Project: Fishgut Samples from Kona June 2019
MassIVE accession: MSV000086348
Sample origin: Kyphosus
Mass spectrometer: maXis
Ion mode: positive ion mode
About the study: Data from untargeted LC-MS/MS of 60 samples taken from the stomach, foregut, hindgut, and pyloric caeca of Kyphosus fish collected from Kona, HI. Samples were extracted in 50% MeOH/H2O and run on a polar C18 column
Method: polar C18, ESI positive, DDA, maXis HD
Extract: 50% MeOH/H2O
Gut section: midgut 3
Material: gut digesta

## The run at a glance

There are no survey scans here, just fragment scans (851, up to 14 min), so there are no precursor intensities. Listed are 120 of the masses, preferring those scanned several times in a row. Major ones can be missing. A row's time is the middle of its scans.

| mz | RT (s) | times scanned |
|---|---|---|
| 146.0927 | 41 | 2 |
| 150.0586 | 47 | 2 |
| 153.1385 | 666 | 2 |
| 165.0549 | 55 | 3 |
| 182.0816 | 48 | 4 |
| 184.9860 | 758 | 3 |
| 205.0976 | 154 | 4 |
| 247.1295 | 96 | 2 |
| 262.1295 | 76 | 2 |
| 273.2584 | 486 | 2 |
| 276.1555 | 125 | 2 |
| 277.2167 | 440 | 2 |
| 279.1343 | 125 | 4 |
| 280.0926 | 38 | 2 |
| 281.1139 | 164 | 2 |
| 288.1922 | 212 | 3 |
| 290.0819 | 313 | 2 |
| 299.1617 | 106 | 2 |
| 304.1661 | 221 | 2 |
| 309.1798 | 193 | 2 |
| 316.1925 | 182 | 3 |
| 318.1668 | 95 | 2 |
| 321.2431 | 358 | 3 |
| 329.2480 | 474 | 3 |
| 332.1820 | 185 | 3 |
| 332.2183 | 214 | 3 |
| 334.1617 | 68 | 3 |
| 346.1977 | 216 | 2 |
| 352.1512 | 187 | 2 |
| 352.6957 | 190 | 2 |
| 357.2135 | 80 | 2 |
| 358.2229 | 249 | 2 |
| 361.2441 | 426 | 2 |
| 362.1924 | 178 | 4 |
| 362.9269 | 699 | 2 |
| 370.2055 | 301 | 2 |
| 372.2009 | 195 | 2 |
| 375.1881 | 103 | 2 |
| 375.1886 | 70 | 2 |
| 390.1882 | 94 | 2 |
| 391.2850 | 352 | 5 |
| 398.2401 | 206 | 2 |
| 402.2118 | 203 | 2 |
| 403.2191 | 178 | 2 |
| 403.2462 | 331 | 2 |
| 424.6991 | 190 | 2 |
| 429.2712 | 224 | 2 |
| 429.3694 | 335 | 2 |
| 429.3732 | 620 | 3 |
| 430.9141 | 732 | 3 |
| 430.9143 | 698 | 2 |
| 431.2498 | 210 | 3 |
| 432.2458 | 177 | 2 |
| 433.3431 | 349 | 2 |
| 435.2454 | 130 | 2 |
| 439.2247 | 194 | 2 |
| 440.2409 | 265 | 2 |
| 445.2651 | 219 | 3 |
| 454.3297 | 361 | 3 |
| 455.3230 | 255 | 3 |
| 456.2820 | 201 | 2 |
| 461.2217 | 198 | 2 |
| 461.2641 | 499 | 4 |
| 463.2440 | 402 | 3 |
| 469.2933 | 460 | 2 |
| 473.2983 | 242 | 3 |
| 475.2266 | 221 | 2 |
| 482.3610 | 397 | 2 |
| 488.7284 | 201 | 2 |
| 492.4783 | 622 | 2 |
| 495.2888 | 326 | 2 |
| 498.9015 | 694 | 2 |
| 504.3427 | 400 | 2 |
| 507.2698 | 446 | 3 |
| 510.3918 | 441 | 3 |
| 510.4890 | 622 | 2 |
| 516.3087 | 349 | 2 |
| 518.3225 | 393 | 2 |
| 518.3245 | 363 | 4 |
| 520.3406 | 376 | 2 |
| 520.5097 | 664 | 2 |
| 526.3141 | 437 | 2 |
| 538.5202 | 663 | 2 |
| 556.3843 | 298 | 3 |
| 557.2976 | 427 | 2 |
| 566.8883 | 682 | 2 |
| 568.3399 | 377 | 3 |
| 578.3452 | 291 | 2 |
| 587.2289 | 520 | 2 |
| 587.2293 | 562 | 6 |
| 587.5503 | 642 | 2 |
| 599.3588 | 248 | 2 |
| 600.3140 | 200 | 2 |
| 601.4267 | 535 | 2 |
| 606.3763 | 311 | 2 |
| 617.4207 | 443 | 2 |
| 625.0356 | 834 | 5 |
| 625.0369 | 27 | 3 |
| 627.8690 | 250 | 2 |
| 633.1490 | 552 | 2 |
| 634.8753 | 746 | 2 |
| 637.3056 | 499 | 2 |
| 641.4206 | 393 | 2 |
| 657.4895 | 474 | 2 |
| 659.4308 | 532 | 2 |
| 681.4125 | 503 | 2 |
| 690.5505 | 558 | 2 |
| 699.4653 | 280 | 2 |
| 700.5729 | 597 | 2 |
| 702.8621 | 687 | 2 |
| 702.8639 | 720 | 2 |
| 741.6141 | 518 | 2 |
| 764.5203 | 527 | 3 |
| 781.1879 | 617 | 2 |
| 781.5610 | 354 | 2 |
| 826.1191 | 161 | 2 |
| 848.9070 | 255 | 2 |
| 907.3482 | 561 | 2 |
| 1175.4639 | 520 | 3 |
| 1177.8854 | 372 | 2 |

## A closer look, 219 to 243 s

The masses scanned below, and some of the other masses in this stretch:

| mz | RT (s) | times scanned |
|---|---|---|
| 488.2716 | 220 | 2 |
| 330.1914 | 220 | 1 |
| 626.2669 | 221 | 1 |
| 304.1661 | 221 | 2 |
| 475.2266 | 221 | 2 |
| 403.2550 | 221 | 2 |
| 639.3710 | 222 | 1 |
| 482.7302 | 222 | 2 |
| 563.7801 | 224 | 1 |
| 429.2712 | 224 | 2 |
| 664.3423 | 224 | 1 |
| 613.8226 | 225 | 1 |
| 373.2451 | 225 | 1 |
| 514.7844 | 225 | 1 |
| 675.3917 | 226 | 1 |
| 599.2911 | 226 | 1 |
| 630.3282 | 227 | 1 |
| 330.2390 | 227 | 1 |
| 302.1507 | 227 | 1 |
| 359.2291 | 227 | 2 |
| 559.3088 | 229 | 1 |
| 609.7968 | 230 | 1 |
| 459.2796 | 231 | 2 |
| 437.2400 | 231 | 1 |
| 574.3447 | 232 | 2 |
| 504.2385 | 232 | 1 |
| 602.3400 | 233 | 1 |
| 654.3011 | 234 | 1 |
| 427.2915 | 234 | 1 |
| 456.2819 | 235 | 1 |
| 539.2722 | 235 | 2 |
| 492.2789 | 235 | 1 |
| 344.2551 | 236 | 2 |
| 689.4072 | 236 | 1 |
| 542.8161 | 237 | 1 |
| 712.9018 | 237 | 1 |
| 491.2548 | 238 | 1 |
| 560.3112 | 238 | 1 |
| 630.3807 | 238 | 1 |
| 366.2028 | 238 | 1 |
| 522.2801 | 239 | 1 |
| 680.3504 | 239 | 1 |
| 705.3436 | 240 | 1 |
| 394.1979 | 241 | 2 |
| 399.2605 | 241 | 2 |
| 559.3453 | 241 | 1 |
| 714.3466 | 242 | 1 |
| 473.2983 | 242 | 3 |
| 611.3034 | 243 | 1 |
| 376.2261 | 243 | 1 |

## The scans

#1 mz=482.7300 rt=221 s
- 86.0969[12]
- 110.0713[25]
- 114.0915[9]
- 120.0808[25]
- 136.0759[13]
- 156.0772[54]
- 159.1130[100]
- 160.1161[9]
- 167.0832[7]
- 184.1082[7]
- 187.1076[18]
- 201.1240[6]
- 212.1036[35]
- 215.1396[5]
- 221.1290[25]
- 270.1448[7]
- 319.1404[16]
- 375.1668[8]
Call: Small ions: 159.1130 C7H15N2O2+, 136.0759 C8H10NO+, 120.0808 C8H10N+, 114.0915 C6H12NO+, 110.0713 C5H8N3+, 86.0969 C5H12N+. Often a marker: 120.0808 (phenylalanine immonium), 110.0713 (histidine immonium); isomers are possible. No confident formula. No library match.

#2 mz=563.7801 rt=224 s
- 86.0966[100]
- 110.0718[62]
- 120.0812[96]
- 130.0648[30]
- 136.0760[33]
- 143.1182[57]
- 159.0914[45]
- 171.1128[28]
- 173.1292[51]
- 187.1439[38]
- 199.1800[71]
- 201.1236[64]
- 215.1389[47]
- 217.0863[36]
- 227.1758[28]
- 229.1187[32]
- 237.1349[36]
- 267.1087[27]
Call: Small ions: 171.1128 C8H15N2O2+, 159.0914 C10H11N2+, 143.1182 C7H15N2O+, 136.0760 C8H10NO+, 130.0648 C9H8N+, 120.0812 C8H10N+, 86.0966 C5H12N+. Often a marker: 159.0914 (tryptophan immonium), 136.0760 (tyrosine immonium), 130.0648 (indole methylene); isomers are possible. No confident formula. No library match.

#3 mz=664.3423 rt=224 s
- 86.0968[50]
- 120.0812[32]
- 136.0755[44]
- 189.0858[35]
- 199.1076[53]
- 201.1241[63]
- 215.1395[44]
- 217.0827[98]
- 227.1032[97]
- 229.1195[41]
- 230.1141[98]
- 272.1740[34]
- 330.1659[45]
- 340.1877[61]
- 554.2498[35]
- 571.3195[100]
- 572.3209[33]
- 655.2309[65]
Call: Small ions: 136.0755 C8H10NO+, 120.0812 C8H10N+, 86.0968 C5H12N+. Often a marker: 136.0755 (tyrosine immonium), 120.0812 (phenylalanine immonium), 86.0968 (leucine or isoleucine immonium); isomers are possible. No confident formula. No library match.

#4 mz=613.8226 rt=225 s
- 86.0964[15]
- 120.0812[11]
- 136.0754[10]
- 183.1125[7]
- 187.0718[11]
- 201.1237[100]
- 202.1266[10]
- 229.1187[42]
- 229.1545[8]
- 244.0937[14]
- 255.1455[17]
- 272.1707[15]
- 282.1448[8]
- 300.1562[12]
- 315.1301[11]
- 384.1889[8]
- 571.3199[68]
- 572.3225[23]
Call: Small ions: 120.0812 C8H10N+, 86.0964 C5H12N+. No confident formula. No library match.

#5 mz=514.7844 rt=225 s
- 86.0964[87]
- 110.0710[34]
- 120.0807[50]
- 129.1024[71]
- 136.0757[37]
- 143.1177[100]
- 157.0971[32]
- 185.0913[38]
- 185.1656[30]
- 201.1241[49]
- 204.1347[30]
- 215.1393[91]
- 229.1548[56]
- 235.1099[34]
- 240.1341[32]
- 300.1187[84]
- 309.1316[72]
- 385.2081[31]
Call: Small ions: 157.0971 C7H13N2O2+, 136.0757 C8H10NO+, 129.1024 C6H13N2O+, 120.0807 C8H10N+, 110.0710 C5H8N3+, 86.0964 C5H12N+. Often a marker: 136.0757 (tyrosine immonium), 120.0807 (phenylalanine immonium), 110.0710 (histidine immonium); isomers are possible. No confident formula. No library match.

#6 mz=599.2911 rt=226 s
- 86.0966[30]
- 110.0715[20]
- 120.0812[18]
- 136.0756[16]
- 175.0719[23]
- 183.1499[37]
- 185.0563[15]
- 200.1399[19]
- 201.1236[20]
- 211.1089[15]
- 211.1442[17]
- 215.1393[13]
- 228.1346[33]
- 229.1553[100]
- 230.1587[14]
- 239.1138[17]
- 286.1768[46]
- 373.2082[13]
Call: Small ions: 136.0756 C8H10NO+, 120.0812 C8H10N+, 110.0715 C5H8N3+, 86.0966 C5H12N+. Often a marker: 136.0756 (tyrosine immonium), 120.0812 (phenylalanine immonium), 110.0715 (histidine immonium); isomers are possible. No confident formula. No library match.

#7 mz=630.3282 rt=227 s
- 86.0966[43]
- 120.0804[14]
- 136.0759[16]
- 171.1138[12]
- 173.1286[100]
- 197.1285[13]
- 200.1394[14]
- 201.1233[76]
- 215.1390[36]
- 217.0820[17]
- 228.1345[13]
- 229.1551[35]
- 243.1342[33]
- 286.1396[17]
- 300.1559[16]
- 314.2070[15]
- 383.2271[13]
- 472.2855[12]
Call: Ion formula probably C30H44N7O8+. This spectrum alone may not be enough to confirm it. Confidence 0.62.
Annotated peaks:
- 86.0966 = C5H12N+
- 120.0804 = C8H10N+
- 136.0759 = C8H10NO+
- 171.1138 = C8H15N2O2+
- 173.1286 = C8H17N2O2+
- 197.1285 = C10H17N2O2+
- 200.1394 = C9H18N3O2+
- 201.1233 = C9H17N2O3+
- 215.1390 = C10H19N2O3+
- 217.0820 = C8H13N2O5+
- 228.1345 = C10H18N3O3+
- 229.1551 = C11H21N2O3+
- 243.1342 = C11H19N2O4+
- 286.1396 = C12H20N3O5+
- 314.2070 = C15H28N3O4+
- 472.2855 = C29H36N4O2+•

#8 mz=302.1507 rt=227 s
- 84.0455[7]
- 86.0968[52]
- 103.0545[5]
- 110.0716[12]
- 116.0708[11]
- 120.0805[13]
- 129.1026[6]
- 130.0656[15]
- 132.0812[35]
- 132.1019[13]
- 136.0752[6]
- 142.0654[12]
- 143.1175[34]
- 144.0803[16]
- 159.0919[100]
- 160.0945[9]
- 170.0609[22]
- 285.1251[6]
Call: Likely trp-pro, NC(Cc1c[nH]c2ccccc12)C(=O)N1CCCC1C(=O)O or a close isomer (C16H19N3O3, [M+H]+). Confidence 0.76. Class: Carboxylic acids and derivatives.
Annotated peaks:
- 86.0968 = C5H12N+
- 103.0545 = C8H7+
- 110.0716 = C5H8N3+
- 116.0708 = C5H10NO2+
- 120.0805 = C8H10N+
- 129.1026 = C6H13N2O+
- 130.0656 = C9H8N+
- 132.0812 = C9H10N+
- 132.1019 = C6H14NO2+
- 136.0752 = C8H10NO+
- 142.0654 = C10H8N+
- 143.1175 = C7H15N2O+
- 144.0803 = C10H10N+
- 159.0919 = C10H11N2+
- 170.0609 = C11H8NO+

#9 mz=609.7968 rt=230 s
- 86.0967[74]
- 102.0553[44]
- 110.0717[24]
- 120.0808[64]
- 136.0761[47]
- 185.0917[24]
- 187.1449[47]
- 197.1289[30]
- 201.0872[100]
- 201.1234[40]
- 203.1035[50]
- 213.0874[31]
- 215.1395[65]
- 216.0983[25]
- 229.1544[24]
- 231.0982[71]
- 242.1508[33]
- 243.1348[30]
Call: Small ions: 136.0761 C8H10NO+, 120.0808 C8H10N+, 102.0553 C4H8NO2+, 86.0967 C5H12N+. Often a marker: 136.0761 (tyrosine immonium), 120.0808 (phenylalanine immonium), 86.0967 (leucine or isoleucine immonium); isomers are possible. No confident formula. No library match.

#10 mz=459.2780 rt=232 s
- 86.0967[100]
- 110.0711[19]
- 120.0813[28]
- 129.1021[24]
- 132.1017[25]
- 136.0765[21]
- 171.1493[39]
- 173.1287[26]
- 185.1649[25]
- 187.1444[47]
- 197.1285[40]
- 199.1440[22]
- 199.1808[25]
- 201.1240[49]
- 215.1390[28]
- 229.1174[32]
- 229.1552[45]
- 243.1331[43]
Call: Small ions: 173.1287 C8H17N2O2+, 171.1493 C9H19N2O+, 129.1021 C6H13N2O+, 120.0813 C8H10N+, 110.0711 C5H8N3+, 86.0967 C5H12N+. Often a marker: 120.0813 (phenylalanine immonium), 110.0711 (histidine immonium), 86.0967 (leucine or isoleucine immonium); isomers are possible. No confident formula. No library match.

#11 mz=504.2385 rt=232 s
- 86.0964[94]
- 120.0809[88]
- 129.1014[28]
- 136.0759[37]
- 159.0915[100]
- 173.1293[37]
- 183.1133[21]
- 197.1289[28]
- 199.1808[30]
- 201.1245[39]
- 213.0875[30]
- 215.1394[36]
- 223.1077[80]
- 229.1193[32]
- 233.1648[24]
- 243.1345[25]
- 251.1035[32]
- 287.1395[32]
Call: Small ions: 159.0915 C10H11N2+, 136.0759 C8H10NO+, 120.0809 C8H10N+, 86.0964 C5H12N+. Often a marker: 159.0915 (tryptophan immonium), 136.0759 (tyrosine immonium), 120.0809 (phenylalanine immonium); isomers are possible. No confident formula. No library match.

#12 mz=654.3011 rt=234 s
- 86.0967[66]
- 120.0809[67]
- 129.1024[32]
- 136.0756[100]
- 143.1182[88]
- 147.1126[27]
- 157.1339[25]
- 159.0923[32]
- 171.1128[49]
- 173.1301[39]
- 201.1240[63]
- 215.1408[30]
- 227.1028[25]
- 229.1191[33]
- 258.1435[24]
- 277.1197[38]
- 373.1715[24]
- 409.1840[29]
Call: Small ions: 171.1128 C8H15N2O2+, 159.0923 C10H11N2+, 157.1339 C8H17N2O+, 147.1126 C6H15N2O2+, 143.1182 C7H15N2O+, 136.0756 C8H10NO+, 129.1024 C6H13N2O+, 120.0809 C8H10N+, 86.0967 C5H12N+. Often a marker: 159.0923 (tryptophan immonium), 136.0756 (tyrosine immonium), 120.0809 (phenylalanine immonium); isomers are possible. No confident formula. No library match.

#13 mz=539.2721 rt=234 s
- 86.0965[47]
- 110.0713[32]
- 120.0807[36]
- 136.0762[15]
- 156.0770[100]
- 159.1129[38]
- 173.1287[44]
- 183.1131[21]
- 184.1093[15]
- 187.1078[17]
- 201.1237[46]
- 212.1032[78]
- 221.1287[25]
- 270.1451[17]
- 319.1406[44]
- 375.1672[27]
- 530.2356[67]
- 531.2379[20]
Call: Small ions: 173.1287 C8H17N2O2+, 159.1129 C7H15N2O2+, 156.0770 C6H10N3O2+, 136.0762 C8H10NO+, 120.0807 C8H10N+, 110.0713 C5H8N3+, 86.0965 C5H12N+. Often a marker: 136.0762 (tyrosine immonium), 120.0807 (phenylalanine immonium), 110.0713 (histidine immonium); isomers are possible. No confident formula. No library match.

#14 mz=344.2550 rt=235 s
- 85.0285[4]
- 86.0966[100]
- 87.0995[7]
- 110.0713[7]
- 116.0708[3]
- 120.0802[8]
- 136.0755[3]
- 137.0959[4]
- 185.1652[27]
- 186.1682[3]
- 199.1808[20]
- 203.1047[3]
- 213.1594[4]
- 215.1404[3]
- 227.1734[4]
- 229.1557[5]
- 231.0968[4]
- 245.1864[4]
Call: [M+H]+ of C17H33N3O4; a weak lead is Leu-Val-Ile, CCC(C)C(NC(=O)C(NC(=O)C(N)CC(C)C)C(C)C)C(=O)O or something close to it. Confidence 0.51.
Annotated peaks:
- 85.0285 = C4H5O2+
- 86.0966 = C5H12N+
- 110.0713 = C5H8N3+
- 120.0802 = C8H10N+
- 137.0959 = C9H13O+
- 185.1652 = C10H21N2O+
- 199.1808 = C11H23N2O+
- 213.1594 = C11H21N2O2+
- 229.1557 = C11H21N2O3+
- 245.1864 = C12H25N2O3+ (loss of C5H9NO)

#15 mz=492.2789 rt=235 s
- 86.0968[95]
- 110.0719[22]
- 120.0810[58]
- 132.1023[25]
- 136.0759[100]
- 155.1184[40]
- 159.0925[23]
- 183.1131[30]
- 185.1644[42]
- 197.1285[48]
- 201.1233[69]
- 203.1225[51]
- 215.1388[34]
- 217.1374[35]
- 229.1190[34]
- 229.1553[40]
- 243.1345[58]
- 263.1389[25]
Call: Ion formula probably C22H39N5NaO6+. This spectrum alone may not be enough to confirm it. Confidence 0.57.
Annotated peaks:
- 86.0968 = C5H12N+
- 110.0719 = C5H8N3+
- 120.0810 = C8H10N+
- 132.1023 = C6H14NO2+
- 136.0759 = C8H10NO+
- 155.1184 = C8H15N2O+
- 159.0925 = C10H11N2+
- 183.1131 = C9H15N2O2+
- 185.1644 = C10H21N2O+
- 197.1285 = C10H17N2O2+
- 201.1233 = C9H17N2O3+
- 215.1388 = C10H19N2O3+
- 229.1190 = C10H17N2O4+
- 229.1553 = C11H21N2O3+
- 243.1345 = C11H19N2O4+
- 263.1389 = C14H19N2O3+

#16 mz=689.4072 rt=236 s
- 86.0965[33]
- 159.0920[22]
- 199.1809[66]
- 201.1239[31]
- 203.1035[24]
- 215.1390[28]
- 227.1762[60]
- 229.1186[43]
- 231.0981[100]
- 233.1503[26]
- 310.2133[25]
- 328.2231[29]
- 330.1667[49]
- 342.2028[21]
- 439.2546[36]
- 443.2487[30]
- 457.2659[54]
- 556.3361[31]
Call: Small ions: 159.0920 C10H11N2+, 86.0965 C5H12N+. Often a marker: 159.0920 (tryptophan immonium), 86.0965 (leucine or isoleucine immonium); isomers are possible. No confident formula. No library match.

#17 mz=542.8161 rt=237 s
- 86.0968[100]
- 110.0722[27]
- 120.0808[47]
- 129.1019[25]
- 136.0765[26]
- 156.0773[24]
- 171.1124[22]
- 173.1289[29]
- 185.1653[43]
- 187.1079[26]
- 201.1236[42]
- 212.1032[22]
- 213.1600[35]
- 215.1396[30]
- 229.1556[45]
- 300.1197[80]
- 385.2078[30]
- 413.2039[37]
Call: Small ions: 173.1289 C8H17N2O2+, 120.0808 C8H10N+, 86.0968 C5H12N+. Often a marker: 120.0808 (phenylalanine immonium), 86.0968 (leucine or isoleucine immonium); isomers are possible. No confident formula. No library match.

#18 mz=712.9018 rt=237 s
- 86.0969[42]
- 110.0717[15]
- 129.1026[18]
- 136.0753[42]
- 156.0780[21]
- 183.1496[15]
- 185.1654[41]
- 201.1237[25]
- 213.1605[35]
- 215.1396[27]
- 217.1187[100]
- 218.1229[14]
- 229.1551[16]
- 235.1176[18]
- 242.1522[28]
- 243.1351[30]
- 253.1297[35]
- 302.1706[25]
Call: Small ions: 129.1026 C6H13N2O+, 86.0969 C5H12N+. Often a marker: 86.0969 (leucine or isoleucine immonium); isomers are possible. No confident formula. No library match.

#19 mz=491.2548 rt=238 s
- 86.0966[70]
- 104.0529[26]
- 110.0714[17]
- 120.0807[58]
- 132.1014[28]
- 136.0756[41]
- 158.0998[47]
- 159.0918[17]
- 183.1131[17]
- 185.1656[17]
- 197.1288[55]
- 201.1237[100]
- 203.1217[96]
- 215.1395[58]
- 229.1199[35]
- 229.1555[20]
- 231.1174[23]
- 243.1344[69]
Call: Small ions: 159.0918 C10H11N2+, 136.0756 C8H10NO+, 120.0807 C8H10N+, 110.0714 C5H8N3+, 86.0966 C5H12N+. Often a marker: 159.0918 (tryptophan immonium), 136.0756 (tyrosine immonium), 120.0807 (phenylalanine immonium); isomers are possible. No confident formula. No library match.

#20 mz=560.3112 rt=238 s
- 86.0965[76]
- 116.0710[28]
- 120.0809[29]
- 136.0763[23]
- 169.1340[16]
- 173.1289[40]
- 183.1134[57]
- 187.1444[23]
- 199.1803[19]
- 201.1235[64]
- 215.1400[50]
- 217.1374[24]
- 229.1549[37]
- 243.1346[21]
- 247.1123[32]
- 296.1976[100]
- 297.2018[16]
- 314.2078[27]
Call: Ion formula probably C25H46N5O7S+. Confidence 0.69.
Annotated peaks:
- 86.0965 = C5H12N+
- 116.0710 = C5H10NO2+
- 120.0809 = C8H10N+
- 136.0763 = C8H10NO+
- 169.1340 = C9H17N2O+
- 173.1289 = C8H17N2O2+
- 183.1134 = C9H15N2O2+
- 187.1444 = C9H19N2O2+
- 199.1803 = C11H23N2O+
- 201.1235 = C9H17N2O3+
- 215.1400 = C10H19N2O3+
- 217.1374 = C10H21N2OS+
- 229.1549 = C11H21N2O3+
- 243.1346 = C11H19N2O4+
- 296.1976 = C15H26N3O3+
- 314.2078 = C15H28N3O4+

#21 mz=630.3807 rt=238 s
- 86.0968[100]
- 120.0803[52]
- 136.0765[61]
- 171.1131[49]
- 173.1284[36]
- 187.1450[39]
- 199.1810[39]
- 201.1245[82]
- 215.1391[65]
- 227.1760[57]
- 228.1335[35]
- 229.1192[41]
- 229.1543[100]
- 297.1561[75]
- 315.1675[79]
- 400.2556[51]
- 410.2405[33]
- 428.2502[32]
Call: Small ions: 173.1284 C8H17N2O2+, 171.1131 C8H15N2O2+, 136.0765 C8H10NO+, 120.0803 C8H10N+, 86.0968 C5H12N+. Often a marker: 136.0765 (tyrosine immonium), 120.0803 (phenylalanine immonium), 86.0968 (leucine or isoleucine immonium); isomers are possible. No confident formula. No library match.

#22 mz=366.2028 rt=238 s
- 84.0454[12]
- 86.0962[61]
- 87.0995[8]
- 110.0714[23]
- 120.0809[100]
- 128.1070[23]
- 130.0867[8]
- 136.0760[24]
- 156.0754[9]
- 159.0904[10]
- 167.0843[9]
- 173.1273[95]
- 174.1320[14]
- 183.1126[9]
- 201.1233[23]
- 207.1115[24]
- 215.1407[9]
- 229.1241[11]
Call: Likely formula C18H27N3O5 ([M+H]+, ion C18H28N3O5+). Confidence 0.93. Class: Polypeptides. This scan alone may not settle the call.
Annotated peaks:
- 84.0454 = C4H6NO+
- 86.0962 = C5H12N+
- 110.0714 = C5H8N3+
- 120.0809 = C8H10N+
- 128.1070 = C7H14NO+
- 130.0867 = C6H12NO2+
- 136.0760 = C8H10NO+
- 183.1126 = C9H15N2O2+
- 201.1233 = C9H17N2O3+
Structure candidates for C18H27N3O5 [M+H]+, most likely first:
- Leu-Ser-Phe, CC(C)CC(N)C(=O)NC(CO)C(=O)NC(Cc1ccccc1)C(=O)O (0.19)
- Ile-Ser-Phe, CCC(C)C(N)C(=O)NC(CO)C(=O)NC(Cc1ccccc1)C(=O)O (0.08)
- other (0.73)

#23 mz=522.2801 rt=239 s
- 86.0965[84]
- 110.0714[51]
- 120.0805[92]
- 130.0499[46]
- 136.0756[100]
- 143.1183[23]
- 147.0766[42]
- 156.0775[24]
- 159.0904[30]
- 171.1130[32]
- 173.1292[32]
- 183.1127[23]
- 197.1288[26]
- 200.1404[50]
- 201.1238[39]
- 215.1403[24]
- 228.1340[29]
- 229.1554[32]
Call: Small ions: 171.1130 C8H15N2O2+, 147.0766 C5H11N2O3+, 143.1183 C7H15N2O+, 136.0756 C8H10NO+, 130.0499 C5H8NO3+, 120.0805 C8H10N+, 110.0714 C5H8N3+, 86.0965 C5H12N+. Often a marker: 136.0756 (tyrosine immonium), 120.0805 (phenylalanine immonium), 110.0714 (histidine immonium); isomers are possible. No confident formula. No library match.

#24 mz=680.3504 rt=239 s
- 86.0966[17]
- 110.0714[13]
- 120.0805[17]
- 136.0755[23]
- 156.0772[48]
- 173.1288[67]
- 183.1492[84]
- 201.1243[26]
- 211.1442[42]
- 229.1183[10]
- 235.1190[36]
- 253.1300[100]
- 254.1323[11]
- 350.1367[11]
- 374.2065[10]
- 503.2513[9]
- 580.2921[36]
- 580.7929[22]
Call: Small ions: 173.1288 C8H17N2O2+, 136.0755 C8H10NO+, 120.0805 C8H10N+, 110.0714 C5H8N3+, 86.0966 C5H12N+. Often a marker: 136.0755 (tyrosine immonium), 120.0805 (phenylalanine immonium), 86.0966 (leucine or isoleucine immonium); isomers are possible. No confident formula. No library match.

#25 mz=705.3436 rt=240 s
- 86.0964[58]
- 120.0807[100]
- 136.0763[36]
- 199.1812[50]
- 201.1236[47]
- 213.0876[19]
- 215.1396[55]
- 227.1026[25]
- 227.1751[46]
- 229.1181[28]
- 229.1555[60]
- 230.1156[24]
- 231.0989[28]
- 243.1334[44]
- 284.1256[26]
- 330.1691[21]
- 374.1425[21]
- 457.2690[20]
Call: Small ions: 136.0763 C8H10NO+, 120.0807 C8H10N+, 86.0964 C5H12N+. Often a marker: 136.0763 (tyrosine immonium), 120.0807 (phenylalanine immonium), 86.0964 (leucine or isoleucine immonium); isomers are possible. No confident formula. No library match.

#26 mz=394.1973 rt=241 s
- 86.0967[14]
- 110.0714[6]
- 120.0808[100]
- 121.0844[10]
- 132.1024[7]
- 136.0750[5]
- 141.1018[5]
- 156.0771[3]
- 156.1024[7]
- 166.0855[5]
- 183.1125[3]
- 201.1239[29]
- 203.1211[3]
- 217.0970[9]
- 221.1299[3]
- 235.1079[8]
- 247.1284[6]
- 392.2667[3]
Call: Likely formula C19H27N3O6 ([M+H]+, ion C19H28N3O6+). Confidence 0.96. Class: Polypeptides.
Annotated peaks:
- 86.0967 = C5H12N+
- 110.0714 = C5H8N3+
- 120.0808 = C8H10N+
- 132.1024 = C6H14NO2+
- 136.0750 = C8H10NO+
- 141.1018 = C7H13N2O+
- 156.1024 = C8H14NO2+
- 166.0855 = C9H12NO2+
- 201.1239 = C9H17N2O3+
- 217.0970 = C12H13N2O2+
- 235.1079 = C12H15N2O3+
- 247.1284 = C10H19N2O5+
Structure candidates for C19H27N3O6 [M+H]+, most likely first:
- Phe-Asp-Ile, CCC(C)C(NC(=O)C(CC(=O)O)NC(=O)C(N)Cc1ccccc1)C(=O)O (0.19)
- Phe-Asp-Leu, CC(C)CC(NC(=O)C(CC(=O)O)NC(=O)C(N)Cc1ccccc1)C(=O)O (0.13)
- other (0.68)

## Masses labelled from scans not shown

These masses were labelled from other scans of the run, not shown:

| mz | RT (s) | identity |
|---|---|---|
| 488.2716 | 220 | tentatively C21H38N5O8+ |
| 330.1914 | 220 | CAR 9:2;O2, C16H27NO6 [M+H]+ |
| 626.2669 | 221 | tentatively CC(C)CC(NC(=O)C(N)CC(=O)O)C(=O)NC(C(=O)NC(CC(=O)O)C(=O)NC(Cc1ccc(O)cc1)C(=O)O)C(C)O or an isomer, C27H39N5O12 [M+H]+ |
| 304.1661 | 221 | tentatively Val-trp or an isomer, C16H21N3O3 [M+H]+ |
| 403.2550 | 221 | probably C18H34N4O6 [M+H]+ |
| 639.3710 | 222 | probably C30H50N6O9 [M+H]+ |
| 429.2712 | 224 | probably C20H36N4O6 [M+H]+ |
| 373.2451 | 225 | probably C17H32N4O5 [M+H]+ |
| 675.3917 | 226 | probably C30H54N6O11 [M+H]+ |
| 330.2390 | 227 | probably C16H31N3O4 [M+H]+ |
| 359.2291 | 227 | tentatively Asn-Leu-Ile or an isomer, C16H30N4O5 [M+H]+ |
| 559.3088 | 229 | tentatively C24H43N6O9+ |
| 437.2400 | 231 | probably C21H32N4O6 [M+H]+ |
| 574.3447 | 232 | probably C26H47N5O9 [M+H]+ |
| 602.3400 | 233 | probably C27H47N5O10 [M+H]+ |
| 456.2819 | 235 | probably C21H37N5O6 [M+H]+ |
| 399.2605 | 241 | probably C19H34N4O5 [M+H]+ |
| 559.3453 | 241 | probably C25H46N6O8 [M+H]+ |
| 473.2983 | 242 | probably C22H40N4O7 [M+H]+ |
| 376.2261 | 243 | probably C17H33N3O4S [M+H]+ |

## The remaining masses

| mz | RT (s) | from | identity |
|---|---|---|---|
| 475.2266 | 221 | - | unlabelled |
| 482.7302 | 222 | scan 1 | unlabelled |
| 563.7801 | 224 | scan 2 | unlabelled |
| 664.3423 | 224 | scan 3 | unlabelled |
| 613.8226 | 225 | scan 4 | unlabelled |
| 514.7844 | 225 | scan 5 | unlabelled |
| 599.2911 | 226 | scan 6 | unlabelled |
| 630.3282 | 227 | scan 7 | tentatively C30H44N7O8+ |
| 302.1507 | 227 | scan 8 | likely trp-pro or an isomer, C16H19N3O3 [M+H]+ |
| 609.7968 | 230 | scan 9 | unlabelled |
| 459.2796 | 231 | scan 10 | unlabelled |
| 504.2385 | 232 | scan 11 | unlabelled |
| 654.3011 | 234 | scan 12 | unlabelled |
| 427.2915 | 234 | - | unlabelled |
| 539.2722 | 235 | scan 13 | unlabelled |
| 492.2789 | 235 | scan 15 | tentatively C22H39N5NaO6+ |
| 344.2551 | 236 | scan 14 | tentatively Leu-Val-Ile or an isomer, C17H33N3O4 [M+H]+ |
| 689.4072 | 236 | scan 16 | unlabelled |
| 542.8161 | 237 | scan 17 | unlabelled |
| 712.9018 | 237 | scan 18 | unlabelled |
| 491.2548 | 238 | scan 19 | unlabelled |
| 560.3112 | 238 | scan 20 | tentatively C25H46N5O7S+ |
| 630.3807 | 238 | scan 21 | unlabelled |
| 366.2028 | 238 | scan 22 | probably C18H27N3O5 [M+H]+ |
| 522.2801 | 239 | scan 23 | unlabelled |
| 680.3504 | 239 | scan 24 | unlabelled |
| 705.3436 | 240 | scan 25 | unlabelled |
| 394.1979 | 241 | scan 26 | probably C19H27N3O6 [M+H]+ |
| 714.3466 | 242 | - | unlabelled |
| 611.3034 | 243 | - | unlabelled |